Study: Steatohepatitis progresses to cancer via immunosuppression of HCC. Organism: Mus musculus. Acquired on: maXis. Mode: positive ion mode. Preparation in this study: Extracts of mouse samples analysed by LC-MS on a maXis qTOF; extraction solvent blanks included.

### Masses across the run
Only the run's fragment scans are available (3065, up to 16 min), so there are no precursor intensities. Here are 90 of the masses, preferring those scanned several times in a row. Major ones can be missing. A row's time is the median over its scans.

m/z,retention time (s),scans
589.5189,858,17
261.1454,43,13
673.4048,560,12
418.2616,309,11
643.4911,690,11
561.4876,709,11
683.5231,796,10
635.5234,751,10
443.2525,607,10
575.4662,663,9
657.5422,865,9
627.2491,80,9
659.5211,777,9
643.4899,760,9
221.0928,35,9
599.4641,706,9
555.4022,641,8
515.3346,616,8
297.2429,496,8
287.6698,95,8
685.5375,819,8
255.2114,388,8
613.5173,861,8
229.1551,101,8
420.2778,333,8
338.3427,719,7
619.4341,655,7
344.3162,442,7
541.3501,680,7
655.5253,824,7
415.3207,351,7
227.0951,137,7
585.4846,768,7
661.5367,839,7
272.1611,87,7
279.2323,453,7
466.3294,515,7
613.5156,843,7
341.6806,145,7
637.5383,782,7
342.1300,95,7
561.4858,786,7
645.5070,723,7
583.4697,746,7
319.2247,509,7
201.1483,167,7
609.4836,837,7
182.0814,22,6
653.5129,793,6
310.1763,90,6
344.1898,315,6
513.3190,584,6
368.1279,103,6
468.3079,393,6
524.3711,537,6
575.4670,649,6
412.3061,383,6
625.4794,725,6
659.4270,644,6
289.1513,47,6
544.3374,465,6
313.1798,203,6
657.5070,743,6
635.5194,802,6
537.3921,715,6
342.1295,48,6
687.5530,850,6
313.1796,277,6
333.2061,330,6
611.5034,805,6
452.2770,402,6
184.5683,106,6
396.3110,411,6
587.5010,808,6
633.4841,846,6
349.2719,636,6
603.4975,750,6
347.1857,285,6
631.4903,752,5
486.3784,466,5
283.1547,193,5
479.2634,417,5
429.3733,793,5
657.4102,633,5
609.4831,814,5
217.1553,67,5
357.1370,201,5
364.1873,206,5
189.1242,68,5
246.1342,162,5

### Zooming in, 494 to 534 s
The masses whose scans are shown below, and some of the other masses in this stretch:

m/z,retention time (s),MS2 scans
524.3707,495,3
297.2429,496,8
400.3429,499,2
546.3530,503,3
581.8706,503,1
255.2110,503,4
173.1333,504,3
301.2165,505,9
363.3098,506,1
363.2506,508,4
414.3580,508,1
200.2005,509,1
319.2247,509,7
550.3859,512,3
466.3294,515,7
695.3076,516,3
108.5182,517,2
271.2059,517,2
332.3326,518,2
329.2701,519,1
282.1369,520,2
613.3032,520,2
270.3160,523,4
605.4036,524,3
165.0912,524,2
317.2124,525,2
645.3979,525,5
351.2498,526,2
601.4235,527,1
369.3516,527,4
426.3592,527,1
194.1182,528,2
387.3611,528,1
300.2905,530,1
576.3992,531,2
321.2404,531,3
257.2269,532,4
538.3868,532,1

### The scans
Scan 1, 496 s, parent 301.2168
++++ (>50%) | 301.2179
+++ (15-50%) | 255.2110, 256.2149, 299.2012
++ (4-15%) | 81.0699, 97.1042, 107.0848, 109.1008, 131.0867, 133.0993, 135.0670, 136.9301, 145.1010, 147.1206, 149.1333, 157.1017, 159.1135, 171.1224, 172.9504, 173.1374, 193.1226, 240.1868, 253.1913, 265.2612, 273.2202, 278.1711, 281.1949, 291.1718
Best ion formula, uncertain: C20H29O2+.

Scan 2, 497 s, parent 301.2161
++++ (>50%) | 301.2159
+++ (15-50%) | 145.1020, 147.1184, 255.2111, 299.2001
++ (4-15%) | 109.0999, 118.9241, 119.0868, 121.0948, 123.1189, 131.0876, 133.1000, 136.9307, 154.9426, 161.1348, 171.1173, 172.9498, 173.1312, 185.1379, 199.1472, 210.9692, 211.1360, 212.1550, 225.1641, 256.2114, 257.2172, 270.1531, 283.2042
Composition C20H29O2+; not identified further.

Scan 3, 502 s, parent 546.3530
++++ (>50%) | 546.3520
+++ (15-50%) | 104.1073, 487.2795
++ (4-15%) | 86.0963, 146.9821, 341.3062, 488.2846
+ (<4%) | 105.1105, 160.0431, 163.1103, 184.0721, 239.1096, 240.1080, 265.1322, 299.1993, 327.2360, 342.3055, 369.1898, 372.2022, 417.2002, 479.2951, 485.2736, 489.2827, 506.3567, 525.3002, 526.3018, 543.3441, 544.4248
Level 3: C26H54NO7P | [M+Na]+ | LPC 18:0 or isomer. (lysophosphatidylcholine).
Assigned peaks: m/z 86.0963 C5H12N+; m/z 104.1073 C5H14NO+; m/z 146.9821 C2H5NaO4P+; m/z 341.3062 C21H41O3+; m/z 487.2795 C23H45NaO7P+ (C3H9N lost); m/z 546.3520 C26H54NNaO7P+ (precursor)

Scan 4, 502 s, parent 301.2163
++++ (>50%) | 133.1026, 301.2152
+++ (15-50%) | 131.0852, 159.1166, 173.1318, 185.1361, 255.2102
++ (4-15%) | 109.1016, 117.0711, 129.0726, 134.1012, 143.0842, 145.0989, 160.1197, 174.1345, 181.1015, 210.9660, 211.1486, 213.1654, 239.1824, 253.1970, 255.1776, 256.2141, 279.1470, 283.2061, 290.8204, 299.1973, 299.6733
Composition C20H29O2+; not identified further. This scan alone may not settle the call.

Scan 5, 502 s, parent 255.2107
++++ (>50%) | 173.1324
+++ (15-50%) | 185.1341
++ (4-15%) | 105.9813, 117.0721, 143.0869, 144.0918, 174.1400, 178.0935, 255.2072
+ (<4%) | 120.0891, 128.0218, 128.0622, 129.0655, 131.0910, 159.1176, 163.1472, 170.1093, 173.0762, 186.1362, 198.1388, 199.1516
Composition C19H27+; not identified further. Possibly formed in the source.
Assigned peaks: m/z 173.1324 C13H17+ (C6H10 lost); m/z 174.1400 C13H18+•

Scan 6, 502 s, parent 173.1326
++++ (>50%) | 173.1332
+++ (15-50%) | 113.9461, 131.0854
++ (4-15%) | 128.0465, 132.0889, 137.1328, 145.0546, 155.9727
Best ion formula, uncertain: C13H17+.

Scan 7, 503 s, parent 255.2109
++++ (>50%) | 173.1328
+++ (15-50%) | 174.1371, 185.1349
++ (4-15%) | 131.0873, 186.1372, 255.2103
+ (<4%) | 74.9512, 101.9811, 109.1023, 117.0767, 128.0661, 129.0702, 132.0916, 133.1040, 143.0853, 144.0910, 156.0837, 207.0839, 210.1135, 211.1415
Composition C19H27+; not identified further. Possibly formed in the source.
Assigned peaks: m/z 173.1328 C13H17+ (C6H10 lost); m/z 255.2103 C19H27+ (precursor)

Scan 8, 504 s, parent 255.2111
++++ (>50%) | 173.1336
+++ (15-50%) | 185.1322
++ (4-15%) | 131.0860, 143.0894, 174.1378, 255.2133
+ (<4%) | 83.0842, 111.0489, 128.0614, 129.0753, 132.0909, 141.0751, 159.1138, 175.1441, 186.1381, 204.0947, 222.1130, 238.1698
Composition C19H27+; not identified further. Possibly formed in the source.

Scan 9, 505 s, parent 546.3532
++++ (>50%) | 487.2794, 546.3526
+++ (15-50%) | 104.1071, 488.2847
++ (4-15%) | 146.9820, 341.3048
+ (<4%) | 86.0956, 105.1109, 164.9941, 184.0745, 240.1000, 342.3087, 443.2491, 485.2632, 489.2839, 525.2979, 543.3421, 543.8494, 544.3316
Lipid LPC 18:0 (C26H54NO7P, [M+Na]+), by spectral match.
Assigned peaks: m/z 86.0956 C5H12N+; m/z 104.1071 C5H14NO+; m/z 146.9820 C2H5NaO4P+; m/z 341.3048 C21H41O3+; m/z 487.2794 C23H45NaO7P+ (C3H9N lost); m/z 546.3526 C26H54NNaO7P+ (precursor)

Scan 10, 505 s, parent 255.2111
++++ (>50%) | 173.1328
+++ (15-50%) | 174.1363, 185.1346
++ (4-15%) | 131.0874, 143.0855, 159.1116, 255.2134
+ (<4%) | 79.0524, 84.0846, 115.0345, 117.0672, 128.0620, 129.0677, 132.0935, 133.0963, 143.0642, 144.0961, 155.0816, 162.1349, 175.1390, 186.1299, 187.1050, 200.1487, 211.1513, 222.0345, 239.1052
Composition C19H27+; not identified further. Possibly formed in the source.
Assigned peaks: m/z 143.0855 C11H11+ (C8H16 lost); m/z 173.1328 C13H17+ (C6H10 lost); m/z 255.2134 C19H27+ (precursor)

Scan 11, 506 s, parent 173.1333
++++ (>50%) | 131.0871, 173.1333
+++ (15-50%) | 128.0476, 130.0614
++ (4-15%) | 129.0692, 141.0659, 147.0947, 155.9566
Best ion formula, uncertain: C13H17+. This scan alone may not settle the call. Much of the strong signal is not assigned to this ion.

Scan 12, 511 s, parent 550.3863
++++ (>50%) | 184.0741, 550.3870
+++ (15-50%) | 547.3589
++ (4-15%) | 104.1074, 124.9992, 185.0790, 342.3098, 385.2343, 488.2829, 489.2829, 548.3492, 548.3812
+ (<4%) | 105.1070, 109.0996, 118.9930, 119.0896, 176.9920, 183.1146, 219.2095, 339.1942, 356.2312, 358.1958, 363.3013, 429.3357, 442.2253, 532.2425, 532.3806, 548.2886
Fragments are those of a lysophosphatidylcholine. Mass fits LPC 20:1, C28H56NO7P, as [M+H]+.
Assigned peaks: m/z 104.1074 C5H14NO+; m/z 124.9992 C2H6O4P+; m/z 184.0741 C5H15NO4P+; m/z 385.2343 C17H38O7P+ (C11H19N lost); m/z 550.3870 C28H57NO7P+ (precursor)

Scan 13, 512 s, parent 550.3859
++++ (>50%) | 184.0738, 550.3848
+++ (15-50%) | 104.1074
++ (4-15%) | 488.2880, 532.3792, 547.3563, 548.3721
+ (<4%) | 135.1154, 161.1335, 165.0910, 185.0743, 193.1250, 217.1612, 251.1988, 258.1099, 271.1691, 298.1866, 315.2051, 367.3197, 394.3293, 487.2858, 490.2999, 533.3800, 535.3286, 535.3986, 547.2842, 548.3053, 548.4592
Lipid: LPC 20:1 (C28H56NO7P, [M+H]+).
Assigned peaks: m/z 104.1074 C5H14NO+; m/z 184.0738 C5H15NO4P+; m/z 532.3792 C28H55NO6P+ (H2O lost); m/z 550.3848 C28H57NO7P+ (precursor)

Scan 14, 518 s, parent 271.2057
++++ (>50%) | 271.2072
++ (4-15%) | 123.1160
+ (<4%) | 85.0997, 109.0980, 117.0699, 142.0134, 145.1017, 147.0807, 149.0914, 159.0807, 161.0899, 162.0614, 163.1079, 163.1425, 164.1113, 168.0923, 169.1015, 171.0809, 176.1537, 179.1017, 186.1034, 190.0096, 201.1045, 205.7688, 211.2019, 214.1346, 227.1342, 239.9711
Best ion formula, uncertain: C19H27O+.

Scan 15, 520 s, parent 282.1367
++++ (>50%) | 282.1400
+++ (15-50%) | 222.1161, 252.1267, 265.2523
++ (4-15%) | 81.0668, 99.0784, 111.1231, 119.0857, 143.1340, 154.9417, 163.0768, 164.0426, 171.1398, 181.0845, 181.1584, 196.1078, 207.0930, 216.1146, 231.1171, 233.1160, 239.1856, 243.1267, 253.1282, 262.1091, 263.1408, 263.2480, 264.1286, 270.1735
Losses from the precursor: CH2O to 252.1267, C2H4O2 to 222.1161. Low-mass fragments fit 119.0857 C9H11+. No confident formula. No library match.

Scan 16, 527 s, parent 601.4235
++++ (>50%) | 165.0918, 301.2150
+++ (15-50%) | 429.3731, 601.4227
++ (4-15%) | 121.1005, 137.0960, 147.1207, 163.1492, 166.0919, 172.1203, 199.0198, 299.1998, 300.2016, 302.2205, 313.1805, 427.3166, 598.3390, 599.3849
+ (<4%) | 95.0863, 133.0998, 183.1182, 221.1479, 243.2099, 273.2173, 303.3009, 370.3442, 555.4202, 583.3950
Best ion formula, uncertain: C40H57O4+.
Assigned peaks: m/z 121.1005 C9H13+; m/z 137.0960 C9H13O+; m/z 165.0918 C10H13O2+; m/z 299.1998 C20H27O2+; m/z 301.2150 C20H29O2+; m/z 313.1805 C20H25O3+; m/z 429.3731 C29H49O2+ (C11H8O2 lost); m/z 601.4227 C40H57O4+ (precursor)

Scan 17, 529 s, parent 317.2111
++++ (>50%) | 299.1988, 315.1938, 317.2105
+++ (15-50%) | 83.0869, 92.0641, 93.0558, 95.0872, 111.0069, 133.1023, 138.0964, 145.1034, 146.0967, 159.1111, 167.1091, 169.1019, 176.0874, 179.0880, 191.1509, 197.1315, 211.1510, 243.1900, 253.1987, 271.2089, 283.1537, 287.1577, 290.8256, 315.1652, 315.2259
Composition C20H29O3+; not identified further. Much of the strong signal is not assigned to this ion.

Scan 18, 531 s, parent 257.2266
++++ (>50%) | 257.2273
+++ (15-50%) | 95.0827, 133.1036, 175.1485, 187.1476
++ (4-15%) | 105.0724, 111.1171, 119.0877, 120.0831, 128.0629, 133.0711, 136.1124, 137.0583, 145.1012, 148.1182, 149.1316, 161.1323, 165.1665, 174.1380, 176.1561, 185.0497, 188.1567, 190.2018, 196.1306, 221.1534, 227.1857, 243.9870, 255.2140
Best ion formula, uncertain: C19H29+.

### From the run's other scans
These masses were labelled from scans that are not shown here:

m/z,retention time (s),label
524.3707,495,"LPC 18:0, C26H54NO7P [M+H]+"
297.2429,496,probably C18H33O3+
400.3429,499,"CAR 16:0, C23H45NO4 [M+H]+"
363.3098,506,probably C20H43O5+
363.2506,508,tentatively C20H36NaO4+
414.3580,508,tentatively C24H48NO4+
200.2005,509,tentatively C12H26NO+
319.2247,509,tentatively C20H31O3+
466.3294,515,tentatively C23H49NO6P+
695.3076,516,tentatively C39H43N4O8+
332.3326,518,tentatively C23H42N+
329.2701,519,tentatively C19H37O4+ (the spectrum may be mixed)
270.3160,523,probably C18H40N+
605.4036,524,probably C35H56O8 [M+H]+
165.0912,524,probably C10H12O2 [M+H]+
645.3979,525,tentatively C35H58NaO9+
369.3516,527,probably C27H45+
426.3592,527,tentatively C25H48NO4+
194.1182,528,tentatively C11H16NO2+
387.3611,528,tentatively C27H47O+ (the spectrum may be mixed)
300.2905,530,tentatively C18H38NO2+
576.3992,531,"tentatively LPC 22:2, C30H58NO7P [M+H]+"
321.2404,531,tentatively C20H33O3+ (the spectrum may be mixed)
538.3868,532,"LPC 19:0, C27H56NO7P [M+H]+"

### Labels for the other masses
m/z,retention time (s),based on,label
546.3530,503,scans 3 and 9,"putatively LPC 18:0, C26H54NO7P [M+Na]+"
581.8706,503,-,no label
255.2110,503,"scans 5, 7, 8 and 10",probably C19H27+
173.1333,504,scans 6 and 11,tentatively C13H17+
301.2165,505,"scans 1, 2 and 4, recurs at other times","tentatively C20H29O2+ (perhaps background, or a peak's tail)"
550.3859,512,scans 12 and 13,"LPC 20:1, C28H56NO7P [M+H]+"
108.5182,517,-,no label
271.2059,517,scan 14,tentatively C19H27O+
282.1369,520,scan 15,no label
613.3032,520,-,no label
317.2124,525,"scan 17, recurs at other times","probably C20H29O3+ (the spectrum may be mixed) (perhaps background, or a peak's tail)"
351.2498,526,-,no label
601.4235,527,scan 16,tentatively C40H57O4+
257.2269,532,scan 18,tentatively C19H29+